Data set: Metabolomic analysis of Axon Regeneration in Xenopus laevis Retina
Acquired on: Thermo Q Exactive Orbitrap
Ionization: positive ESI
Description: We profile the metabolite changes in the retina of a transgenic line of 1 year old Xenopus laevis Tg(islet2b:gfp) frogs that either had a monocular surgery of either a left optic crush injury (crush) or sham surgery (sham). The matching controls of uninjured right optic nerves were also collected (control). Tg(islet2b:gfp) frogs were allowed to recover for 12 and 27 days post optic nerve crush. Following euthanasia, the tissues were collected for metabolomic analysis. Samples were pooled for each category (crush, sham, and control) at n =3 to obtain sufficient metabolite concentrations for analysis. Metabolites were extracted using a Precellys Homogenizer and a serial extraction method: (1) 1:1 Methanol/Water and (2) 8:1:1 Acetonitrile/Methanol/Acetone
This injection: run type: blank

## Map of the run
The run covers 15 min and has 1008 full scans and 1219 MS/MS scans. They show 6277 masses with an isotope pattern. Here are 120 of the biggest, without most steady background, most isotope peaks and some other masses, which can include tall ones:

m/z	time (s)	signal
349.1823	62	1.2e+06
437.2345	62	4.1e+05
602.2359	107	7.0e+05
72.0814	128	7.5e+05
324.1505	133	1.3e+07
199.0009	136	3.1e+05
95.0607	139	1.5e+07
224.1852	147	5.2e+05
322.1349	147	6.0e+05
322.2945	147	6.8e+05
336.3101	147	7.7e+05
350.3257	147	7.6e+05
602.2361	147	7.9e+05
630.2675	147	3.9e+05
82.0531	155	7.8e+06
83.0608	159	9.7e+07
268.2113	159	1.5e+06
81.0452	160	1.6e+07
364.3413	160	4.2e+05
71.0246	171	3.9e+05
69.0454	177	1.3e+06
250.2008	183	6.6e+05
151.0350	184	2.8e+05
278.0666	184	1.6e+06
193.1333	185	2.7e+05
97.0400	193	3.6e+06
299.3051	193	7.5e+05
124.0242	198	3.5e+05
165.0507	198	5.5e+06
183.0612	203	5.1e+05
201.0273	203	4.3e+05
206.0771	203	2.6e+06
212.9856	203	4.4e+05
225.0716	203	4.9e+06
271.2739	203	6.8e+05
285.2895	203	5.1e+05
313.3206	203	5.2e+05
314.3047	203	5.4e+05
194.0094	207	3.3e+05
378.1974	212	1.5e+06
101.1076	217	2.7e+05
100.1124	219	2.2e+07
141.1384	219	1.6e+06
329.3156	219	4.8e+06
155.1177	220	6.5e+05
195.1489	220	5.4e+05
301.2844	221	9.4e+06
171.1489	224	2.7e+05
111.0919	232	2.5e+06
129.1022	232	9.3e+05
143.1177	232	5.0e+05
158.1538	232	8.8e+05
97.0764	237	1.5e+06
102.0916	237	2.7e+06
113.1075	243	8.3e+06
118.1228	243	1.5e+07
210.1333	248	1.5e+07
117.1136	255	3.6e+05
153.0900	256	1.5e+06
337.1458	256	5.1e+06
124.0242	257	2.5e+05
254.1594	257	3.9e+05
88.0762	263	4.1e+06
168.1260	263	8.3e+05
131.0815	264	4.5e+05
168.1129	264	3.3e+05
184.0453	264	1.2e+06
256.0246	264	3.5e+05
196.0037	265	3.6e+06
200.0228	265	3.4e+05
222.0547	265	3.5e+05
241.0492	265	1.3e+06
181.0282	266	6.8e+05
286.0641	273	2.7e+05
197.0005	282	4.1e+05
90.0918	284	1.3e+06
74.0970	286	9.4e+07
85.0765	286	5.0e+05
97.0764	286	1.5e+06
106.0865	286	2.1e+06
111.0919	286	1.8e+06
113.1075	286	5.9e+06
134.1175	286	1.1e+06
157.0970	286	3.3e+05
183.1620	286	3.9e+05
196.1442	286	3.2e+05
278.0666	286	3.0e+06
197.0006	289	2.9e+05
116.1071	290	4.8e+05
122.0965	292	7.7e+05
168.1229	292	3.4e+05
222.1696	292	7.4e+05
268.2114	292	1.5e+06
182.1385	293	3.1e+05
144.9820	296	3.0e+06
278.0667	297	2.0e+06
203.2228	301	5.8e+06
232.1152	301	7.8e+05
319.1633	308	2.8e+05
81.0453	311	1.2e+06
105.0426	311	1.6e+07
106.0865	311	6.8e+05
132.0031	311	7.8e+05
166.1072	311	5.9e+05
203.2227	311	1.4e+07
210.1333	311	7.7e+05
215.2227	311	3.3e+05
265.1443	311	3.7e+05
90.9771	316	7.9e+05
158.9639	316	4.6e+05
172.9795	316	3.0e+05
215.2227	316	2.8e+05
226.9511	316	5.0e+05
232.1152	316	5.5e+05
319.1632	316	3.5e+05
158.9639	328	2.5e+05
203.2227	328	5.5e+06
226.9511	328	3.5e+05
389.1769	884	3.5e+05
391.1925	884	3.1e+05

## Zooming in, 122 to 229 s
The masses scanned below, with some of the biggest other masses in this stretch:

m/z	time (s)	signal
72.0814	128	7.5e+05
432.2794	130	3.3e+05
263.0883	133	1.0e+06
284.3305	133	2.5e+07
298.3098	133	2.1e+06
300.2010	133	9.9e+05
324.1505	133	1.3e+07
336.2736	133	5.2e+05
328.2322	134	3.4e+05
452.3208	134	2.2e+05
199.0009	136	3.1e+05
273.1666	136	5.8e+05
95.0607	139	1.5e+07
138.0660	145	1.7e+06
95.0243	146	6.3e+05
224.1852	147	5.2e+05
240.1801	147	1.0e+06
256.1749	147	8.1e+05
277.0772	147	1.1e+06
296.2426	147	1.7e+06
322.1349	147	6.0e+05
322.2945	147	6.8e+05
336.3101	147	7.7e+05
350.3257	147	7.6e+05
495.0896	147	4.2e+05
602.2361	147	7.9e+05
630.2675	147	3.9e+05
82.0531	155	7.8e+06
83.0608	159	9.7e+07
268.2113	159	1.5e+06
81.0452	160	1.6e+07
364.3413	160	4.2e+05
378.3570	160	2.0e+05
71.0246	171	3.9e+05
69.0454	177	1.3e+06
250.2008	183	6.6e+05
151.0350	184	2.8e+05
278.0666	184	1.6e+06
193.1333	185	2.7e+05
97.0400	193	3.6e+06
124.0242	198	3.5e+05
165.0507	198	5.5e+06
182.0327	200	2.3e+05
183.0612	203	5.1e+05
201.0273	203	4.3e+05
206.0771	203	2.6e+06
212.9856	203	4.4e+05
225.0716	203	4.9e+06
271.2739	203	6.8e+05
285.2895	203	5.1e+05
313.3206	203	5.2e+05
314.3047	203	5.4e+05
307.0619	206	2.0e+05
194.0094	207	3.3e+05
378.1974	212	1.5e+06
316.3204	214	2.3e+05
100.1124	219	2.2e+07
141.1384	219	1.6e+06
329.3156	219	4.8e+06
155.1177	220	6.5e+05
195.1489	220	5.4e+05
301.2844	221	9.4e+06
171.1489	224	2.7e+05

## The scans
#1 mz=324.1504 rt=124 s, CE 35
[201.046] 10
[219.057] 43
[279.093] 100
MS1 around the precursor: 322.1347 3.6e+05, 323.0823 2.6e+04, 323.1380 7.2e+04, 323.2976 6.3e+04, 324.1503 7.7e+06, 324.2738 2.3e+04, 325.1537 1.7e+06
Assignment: Tentative composition C20H23NOP+.
Peaks:
  201.046 C12H10OP+
  279.093 C18H16OP+ loss of C2H7N

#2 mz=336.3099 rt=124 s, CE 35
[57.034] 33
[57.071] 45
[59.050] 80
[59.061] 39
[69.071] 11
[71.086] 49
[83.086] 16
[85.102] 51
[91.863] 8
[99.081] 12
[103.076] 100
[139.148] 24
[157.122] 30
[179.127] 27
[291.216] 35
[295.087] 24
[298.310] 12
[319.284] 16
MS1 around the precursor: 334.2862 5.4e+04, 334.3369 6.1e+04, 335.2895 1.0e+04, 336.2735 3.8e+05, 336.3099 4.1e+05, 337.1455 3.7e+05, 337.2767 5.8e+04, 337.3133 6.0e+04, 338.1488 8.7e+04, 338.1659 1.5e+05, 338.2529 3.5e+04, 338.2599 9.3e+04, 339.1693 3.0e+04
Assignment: Ion C18H42NO4+, likely [M+NH4]+ of C18H38O4; structure open.
Peaks:
  57.034 C3H5O+
  57.071 C4H9+
  59.050 C3H7O+
  69.071 C5H9+
  71.086 C5H11+
  83.086 C6H11+
  85.102 C6H13+
  99.081 C6H11O+
  103.076 C5H11O2+
  139.148 C10H19+
  157.122 C9H17O2+
  179.127 C8H19O4+
  319.284 C18H39O4+ loss of NH3

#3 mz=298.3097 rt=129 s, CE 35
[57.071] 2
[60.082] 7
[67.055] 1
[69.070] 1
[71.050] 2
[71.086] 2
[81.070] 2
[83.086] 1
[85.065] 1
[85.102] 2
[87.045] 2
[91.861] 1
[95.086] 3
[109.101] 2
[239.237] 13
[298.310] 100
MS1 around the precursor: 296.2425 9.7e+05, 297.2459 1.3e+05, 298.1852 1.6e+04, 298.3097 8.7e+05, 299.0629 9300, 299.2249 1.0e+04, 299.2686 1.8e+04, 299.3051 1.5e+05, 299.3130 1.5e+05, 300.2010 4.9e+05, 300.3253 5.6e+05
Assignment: Ion C19H40NO+, likely [M]+ of C19H40NO; structure open.
Candidates for C19H40NO [M]+, with the chance of each:
  0.15 CCCCCCCCCCCCC(=O)CCC[N+](C)(C)C (in silico)
  0.05 trimethyl(5-oxohexadecyl)azanium, CCCCCCCCCCCC(=O)CCCC[N+](C)(C)C
  0.80 other
Peaks:
  57.071 C4H9+
  60.082 C3H10N+
  67.055 C5H7+
  69.070 C5H9+
  71.050 C4H7O+
  71.086 C5H11+
  81.070 C6H9+
  83.086 C6H11+
  85.065 C5H9O+
  85.102 C6H13+
  95.086 C7H11+
  109.101 C8H13+
  239.237 C16H31O+ loss of C3H9N
  298.310 C19H40NO+ precursor

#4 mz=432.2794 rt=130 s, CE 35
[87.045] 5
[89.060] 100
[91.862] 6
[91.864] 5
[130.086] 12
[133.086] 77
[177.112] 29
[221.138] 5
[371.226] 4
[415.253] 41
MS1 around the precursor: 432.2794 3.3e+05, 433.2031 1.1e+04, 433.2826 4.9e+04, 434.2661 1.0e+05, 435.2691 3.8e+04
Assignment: Likely Nonaethylene glycol, OCCOCCOCCOCCOCCOCCOCCOCCOCCO (C18H38O10, [M+NH4]+). Class: Organooxygen compounds.
Candidates for C18H38O10 [M+NH4]+, with the chance of each:
  0.85 Nonaethylene glycol, OCCOCCOCCOCCOCCOCCOCCOCCOCCO
  0.15 other
Peaks:
  87.045 C4H7O2+
  89.060 C4H9O2+ (*CCOCCO)
  133.086 C6H13O3+ (*CCOCCOCCO)
  177.112 C8H17O4+ (*CCOCCOCCOCCO)
  221.138 C10H21O5+ (*CCOCCOCCOCCOCCO)
  371.226 C16H35O9+ (*OCCOCCOCCOCCOCCOCCOCCOCCO)
  415.253 C18H39O10+ loss of NH3

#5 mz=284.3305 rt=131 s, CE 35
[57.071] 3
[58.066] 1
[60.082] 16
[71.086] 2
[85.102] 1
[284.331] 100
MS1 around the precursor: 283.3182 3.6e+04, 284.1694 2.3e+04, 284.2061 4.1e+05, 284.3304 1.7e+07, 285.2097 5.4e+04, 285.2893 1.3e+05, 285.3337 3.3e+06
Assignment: Ion C19H42N+, likely [M]+ of C19H42N; structure open. Class: Organonitrogen compounds.
Candidates for C19H42N [M]+, with the chance of each:
  0.14 cetrimonium, CCCCCCCCCCCCCCCC[N+](C)(C)C
  0.86 other
Peaks:
  57.071 C4H9+
  58.066 C3H8N+
  60.082 C3H10N+
  71.086 C5H11+
  85.102 C6H13+
  284.331 C19H42N+ precursor

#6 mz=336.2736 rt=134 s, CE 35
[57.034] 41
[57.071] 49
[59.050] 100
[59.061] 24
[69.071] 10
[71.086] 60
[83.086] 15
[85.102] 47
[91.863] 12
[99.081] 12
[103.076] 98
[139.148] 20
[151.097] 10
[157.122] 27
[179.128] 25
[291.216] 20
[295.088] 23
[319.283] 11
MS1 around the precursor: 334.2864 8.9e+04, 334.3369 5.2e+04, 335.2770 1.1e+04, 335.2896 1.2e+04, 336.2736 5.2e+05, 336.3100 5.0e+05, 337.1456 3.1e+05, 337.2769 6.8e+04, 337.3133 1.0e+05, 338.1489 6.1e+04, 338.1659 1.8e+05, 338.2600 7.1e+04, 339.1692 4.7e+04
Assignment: Tentative composition C17H38NO5+. The spectrum may be mixed.
Peaks:
  57.034 C3H5O+
  57.071 C4H9+
  59.050 C3H7O+
  69.071 C5H9+
  71.086 C5H11+
  83.086 C6H11+
  85.102 C6H13+
  99.081 C6H11O+
  103.076 C5H11O2+
  139.148 C10H19+
  151.097 C6H15O4+
  157.122 C9H17O2+
  179.128 C8H19O4+
  291.216 C15H31O5+ loss of C2H7N

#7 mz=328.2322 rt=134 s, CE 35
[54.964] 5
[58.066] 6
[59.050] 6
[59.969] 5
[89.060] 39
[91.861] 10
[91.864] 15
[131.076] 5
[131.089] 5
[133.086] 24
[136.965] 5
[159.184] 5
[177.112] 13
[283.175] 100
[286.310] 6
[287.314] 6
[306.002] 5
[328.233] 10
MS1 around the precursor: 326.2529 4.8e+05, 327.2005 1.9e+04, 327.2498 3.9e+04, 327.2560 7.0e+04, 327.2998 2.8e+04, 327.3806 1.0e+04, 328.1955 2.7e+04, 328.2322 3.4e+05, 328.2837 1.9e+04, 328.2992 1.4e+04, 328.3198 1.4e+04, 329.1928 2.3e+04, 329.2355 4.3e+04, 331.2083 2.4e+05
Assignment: Ion C14H34NO7+, likely [M+NH4]+ of C14H30O7; structure open. Class: Organooxygen compounds.
Candidates for C14H30O7 [M+NH4]+, with the chance of each:
  0.47 CCOCCOCCOCCOCCOCCOCCO
  0.53 other
Peaks:
  59.050 C3H7O+
  89.060 C4H9O2+
  133.086 C6H13O3+
  177.112 C8H17O4+
  283.175 C12H27O7+ loss of C2H7N
  328.233 C14H34NO7+ precursor

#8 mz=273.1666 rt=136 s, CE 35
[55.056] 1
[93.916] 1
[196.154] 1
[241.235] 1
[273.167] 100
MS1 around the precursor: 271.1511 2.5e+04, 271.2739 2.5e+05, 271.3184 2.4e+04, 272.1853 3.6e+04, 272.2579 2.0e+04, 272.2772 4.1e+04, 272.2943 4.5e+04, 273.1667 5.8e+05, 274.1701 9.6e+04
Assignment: Ion formula C12H26NaO5+; adduct and structure open. Another ion of the same compound would help confirm this.

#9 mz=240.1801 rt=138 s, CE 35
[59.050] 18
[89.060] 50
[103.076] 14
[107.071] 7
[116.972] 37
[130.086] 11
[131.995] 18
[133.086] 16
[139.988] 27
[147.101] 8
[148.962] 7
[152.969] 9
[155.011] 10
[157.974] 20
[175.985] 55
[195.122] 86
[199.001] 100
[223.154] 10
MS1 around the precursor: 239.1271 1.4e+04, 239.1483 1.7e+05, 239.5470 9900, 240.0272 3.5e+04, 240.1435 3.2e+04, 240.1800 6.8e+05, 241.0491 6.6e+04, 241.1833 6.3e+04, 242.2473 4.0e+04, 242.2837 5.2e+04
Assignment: Ion C10H26NO5+, likely [M+NH4]+ of C10H22O5; structure open. Some main peaks are unassigned, so the spectrum may be mixed.

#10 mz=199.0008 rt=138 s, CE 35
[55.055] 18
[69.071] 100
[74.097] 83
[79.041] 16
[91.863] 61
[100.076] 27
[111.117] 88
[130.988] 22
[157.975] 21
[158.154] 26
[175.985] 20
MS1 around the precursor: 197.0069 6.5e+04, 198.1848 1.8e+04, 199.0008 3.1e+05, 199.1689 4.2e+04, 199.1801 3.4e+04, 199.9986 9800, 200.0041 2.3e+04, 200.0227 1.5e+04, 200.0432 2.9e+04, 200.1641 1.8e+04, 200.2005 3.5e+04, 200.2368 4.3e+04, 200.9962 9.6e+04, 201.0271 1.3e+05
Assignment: Unknown.

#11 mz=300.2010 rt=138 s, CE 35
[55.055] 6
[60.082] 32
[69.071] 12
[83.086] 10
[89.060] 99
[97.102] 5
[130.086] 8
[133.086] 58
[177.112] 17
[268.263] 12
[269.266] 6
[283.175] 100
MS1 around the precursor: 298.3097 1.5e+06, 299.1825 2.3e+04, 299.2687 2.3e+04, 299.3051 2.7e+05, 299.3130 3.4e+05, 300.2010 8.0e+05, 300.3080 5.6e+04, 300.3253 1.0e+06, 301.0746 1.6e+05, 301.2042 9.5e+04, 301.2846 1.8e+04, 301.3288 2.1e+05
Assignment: Ion formula C12H30NO7+; adduct and structure open. Class: Organooxygen compounds.
Peaks:
  55.055 C4H7+
  69.071 C5H9+
  83.086 C6H11+
  89.060 C4H9O2+
  97.102 C7H13+
  133.086 C6H13O3+
  283.175 C12H27O7+ loss of NH3

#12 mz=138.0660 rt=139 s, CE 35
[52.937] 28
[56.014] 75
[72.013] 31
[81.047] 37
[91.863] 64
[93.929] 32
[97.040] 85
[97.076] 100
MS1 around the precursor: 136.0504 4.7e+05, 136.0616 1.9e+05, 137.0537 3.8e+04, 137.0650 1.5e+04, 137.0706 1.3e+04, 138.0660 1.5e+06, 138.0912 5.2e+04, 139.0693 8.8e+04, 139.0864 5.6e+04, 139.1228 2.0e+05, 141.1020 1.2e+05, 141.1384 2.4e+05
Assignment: Tentative composition C6H8N3O+. This spectrum alone may not be enough to confirm it.

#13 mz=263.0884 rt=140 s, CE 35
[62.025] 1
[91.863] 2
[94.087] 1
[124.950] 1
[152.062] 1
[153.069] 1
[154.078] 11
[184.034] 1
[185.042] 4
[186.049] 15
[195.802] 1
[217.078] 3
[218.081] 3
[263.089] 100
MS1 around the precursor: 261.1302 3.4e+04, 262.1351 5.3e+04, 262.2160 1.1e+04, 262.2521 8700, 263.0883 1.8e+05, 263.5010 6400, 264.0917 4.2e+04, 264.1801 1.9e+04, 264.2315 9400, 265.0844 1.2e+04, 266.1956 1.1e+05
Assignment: [M]+ of C18H15S; a weak lead is triphenylsulfonium, c1ccc([S+](c2ccccc2)c2ccccc2)cc1 or something close to it.
Candidates for C18H15S [M]+, with the chance of each:
  0.48 triphenylsulfonium, c1ccc([S+](c2ccccc2)c2ccccc2)cc1
  0.52 other
Peaks:
  154.078 C12H10+•
  185.042 C12H9S+ loss of C6H6
  186.049 C12H10S+•
  263.089 C18H15S+ precursor

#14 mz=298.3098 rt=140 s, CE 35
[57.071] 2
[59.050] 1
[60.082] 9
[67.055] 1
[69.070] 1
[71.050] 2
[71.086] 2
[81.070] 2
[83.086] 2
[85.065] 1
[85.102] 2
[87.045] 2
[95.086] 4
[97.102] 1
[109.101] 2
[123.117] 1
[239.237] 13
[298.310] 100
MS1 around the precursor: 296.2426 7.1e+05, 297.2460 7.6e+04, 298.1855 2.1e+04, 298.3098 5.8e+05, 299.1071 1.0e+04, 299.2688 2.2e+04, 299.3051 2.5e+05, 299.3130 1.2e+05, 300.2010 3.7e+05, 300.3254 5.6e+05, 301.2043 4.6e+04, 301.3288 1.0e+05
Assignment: Ion C19H40NO+, likely [M]+ of C19H40NO; structure open.
Candidates for C19H40NO [M]+, with the chance of each:
  0.15 CCCCCCCCCCCCC(=O)CCC[N+](C)(C)C (in silico)
  0.05 trimethyl(5-oxohexadecyl)azanium, CCCCCCCCCCCC(=O)CCCC[N+](C)(C)C
  0.80 other
Peaks:
  57.071 C4H9+
  59.050 C3H7O+
  60.082 C3H10N+
  67.055 C5H7+
  69.070 C5H9+
  71.050 C4H7O+
  71.086 C5H11+
  81.070 C6H9+
  83.086 C6H11+
  85.065 C5H9O+
  85.102 C6H13+
  95.086 C7H11+
  97.102 C7H13+
  109.101 C8H13+
  123.117 C9H15+
  239.237 C16H31O+ loss of C3H9N
  298.310 C19H40NO+ precursor

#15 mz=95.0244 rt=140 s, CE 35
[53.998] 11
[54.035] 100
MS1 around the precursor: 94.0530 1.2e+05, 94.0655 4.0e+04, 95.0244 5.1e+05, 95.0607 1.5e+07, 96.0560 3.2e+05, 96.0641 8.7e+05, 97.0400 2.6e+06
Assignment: Tentative composition C4H3N2O+. May be an in-source fragment. Some main peaks are unassigned, so the spectrum may be mixed. The spectrum may be mixed.

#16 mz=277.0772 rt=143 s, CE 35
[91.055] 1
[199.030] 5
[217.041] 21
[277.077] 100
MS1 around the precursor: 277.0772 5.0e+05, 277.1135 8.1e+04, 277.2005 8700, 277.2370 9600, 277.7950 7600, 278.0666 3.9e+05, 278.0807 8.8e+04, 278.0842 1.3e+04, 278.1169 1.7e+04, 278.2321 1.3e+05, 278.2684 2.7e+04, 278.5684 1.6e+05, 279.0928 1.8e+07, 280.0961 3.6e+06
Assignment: Tentative composition C18H14OP+. Another ion of the same compound would help confirm this.

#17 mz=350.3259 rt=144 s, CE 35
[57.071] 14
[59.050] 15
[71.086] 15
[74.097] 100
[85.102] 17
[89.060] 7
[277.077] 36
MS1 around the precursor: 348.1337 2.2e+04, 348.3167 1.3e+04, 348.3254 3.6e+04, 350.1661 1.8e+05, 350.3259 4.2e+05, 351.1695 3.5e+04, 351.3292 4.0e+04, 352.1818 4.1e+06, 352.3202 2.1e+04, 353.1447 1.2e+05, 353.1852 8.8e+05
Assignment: Tentative composition C19H44NO4+.
Peaks:
  57.071 C4H9+
  59.050 C3H7O+
  71.086 C5H11+
  85.102 C6H13+

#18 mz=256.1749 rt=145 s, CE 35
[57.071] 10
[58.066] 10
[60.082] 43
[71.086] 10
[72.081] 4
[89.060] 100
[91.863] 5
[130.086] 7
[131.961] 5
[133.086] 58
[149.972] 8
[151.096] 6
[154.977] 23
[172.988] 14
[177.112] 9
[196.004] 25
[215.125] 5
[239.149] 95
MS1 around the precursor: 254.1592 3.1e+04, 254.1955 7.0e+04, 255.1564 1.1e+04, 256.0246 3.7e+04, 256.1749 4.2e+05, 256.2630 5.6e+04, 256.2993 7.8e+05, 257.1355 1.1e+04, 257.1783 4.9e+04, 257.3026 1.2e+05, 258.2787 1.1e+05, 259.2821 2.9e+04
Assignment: Ion formula C10H26NO6+; adduct and structure open. Class: Organooxygen compounds.
Peaks:
  57.071 C4H9+
  71.086 C5H11+
  89.060 C4H9O2+
  133.086 C6H13O3+
  151.096 C6H15O4+
  177.112 C8H17O4+
  239.149 C10H23O6+ loss of NH3

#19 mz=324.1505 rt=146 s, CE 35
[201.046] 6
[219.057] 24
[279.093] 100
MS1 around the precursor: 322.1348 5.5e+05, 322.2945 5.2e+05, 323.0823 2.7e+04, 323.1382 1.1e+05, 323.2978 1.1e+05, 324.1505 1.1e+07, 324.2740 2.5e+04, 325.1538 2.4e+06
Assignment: Tentative composition C20H23NOP+.
Peaks:
  201.046 C12H10OP+
  279.093 C18H16OP+ loss of C2H7N

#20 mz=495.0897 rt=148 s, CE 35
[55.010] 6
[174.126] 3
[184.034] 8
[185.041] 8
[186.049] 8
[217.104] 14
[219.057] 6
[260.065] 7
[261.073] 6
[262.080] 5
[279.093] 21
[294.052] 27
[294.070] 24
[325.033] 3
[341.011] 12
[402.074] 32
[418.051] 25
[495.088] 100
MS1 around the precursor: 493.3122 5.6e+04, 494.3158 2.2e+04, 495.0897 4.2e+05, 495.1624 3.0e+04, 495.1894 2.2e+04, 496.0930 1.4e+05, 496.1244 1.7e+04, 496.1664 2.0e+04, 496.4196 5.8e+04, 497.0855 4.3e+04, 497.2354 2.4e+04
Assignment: Tentative composition C30H23OS3+.
Peaks:
  184.034 C12H8S+•
  185.041 C12H9S+
  186.049 C12H10S+•
  260.065 C18H12S+•
  261.073 C18H13S+
  262.080 C18H14S+•
  495.088 C30H23OS3+ precursor

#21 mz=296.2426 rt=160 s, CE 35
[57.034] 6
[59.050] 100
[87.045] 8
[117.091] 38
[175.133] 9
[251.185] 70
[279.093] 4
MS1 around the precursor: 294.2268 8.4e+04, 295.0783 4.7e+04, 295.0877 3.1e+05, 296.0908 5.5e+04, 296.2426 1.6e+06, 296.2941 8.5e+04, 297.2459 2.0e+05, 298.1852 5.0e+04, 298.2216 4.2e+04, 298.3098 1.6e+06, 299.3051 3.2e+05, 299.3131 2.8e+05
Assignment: Tentative composition C14H34NO5+.
Candidates for C14H30O5 [M+NH4]+, with the chance of each:
  0.27 CCOCC(C)OCC(C)OCC(C)OCC(C)O
  0.08 2-[2-[2-(2-ethoxypropoxy)propoxy]propoxy]propan-1-ol, CCOC(C)COC(C)COC(C)COC(C)CO
  0.03 CCOCCCOCCCOCCCOCCCO (in silico)
  0.62 other
Peaks:
  57.034 C3H5O+
  59.050 C3H7O+
  87.045 C4H7O2+
  117.091 C6H13O2+
  251.185 C12H27O5+ loss of C2H7N

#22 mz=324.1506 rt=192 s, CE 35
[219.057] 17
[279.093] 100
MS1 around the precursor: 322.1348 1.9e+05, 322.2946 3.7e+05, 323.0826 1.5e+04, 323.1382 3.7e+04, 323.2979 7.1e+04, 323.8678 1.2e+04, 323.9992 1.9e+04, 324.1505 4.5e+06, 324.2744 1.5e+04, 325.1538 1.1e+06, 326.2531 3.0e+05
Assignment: Tentative composition C20H23NOP+.
Peaks:
  279.093 C18H16OP+ loss of C2H7N

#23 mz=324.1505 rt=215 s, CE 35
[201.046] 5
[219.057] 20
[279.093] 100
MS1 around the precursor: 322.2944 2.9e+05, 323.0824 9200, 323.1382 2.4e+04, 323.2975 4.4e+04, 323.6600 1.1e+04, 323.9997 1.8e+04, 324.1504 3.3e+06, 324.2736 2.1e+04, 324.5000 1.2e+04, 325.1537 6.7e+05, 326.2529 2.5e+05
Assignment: Tentative composition C20H23NOP+.
Peaks:
  201.046 C12H10OP+
  279.093 C18H16OP+ loss of C2H7N

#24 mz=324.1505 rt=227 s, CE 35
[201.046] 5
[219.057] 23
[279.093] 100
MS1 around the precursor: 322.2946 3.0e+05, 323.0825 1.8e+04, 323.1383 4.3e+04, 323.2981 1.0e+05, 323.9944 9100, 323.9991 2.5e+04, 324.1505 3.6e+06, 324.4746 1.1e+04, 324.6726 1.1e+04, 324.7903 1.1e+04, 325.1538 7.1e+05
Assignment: Tentative composition C20H23NOP+.
Peaks:
  201.046 C12H10OP+
  279.093 C18H16OP+ loss of C2H7N

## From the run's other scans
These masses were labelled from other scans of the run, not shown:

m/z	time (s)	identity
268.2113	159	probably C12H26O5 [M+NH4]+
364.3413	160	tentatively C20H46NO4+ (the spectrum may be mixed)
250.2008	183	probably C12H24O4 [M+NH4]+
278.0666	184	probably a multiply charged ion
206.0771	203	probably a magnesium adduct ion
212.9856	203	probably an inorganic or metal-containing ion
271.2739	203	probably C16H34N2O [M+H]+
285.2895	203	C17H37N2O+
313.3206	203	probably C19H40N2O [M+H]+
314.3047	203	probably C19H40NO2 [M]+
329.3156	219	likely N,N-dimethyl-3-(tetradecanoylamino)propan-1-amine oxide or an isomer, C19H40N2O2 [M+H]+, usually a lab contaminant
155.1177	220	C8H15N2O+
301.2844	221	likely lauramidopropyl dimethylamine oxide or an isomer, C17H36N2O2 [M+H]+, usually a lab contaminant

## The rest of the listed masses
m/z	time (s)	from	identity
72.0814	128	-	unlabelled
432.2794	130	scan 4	likely Nonaethylene glycol, C18H38O10 [M+NH4]+, usually a lab contaminant
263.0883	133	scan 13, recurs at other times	tentatively triphenylsulfonium or an isomer, C18H15S [M]+ (perhaps background, or a peak's tail)
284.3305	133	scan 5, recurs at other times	probably C19H42N [M]+ (perhaps background, or a peak's tail)
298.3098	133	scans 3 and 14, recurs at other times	probably C19H40NO [M]+ (perhaps background, or a peak's tail)
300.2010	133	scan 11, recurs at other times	C12H30NO7+ (perhaps background, or a peak's tail)
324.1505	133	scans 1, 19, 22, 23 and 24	tentatively C20H23NOP+
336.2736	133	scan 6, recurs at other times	tentatively C17H38NO5+ (the spectrum may be mixed) (perhaps background, or a peak's tail)
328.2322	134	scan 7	probably C14H30O7 [M+NH4]+
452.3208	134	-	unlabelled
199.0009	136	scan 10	unlabelled
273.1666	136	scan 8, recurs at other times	probably C12H26NaO5+ (perhaps background, or a peak's tail)
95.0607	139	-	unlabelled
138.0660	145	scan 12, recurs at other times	tentatively C6H8N3O+ (perhaps background, or a peak's tail)
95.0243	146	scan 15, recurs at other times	tentatively C4H3N2O+ (the spectrum may be mixed) (perhaps background, or a peak's tail)
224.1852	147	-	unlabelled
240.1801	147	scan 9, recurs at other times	probably C10H22O5 [M+NH4]+ (the spectrum may be mixed) (perhaps background, or a peak's tail)
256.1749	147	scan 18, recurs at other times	C10H26NO6+ (perhaps background, or a peak's tail)
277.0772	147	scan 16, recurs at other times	tentatively C18H14OP+ (perhaps background, or a peak's tail)
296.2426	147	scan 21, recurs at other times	tentatively C14H34NO5+ (perhaps background, or a peak's tail)
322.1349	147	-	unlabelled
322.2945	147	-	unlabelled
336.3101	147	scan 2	probably C18H38O4 [M+NH4]+
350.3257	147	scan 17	tentatively C19H44NO4+
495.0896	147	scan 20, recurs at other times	tentatively C30H23OS3+ (perhaps background, or a peak's tail)
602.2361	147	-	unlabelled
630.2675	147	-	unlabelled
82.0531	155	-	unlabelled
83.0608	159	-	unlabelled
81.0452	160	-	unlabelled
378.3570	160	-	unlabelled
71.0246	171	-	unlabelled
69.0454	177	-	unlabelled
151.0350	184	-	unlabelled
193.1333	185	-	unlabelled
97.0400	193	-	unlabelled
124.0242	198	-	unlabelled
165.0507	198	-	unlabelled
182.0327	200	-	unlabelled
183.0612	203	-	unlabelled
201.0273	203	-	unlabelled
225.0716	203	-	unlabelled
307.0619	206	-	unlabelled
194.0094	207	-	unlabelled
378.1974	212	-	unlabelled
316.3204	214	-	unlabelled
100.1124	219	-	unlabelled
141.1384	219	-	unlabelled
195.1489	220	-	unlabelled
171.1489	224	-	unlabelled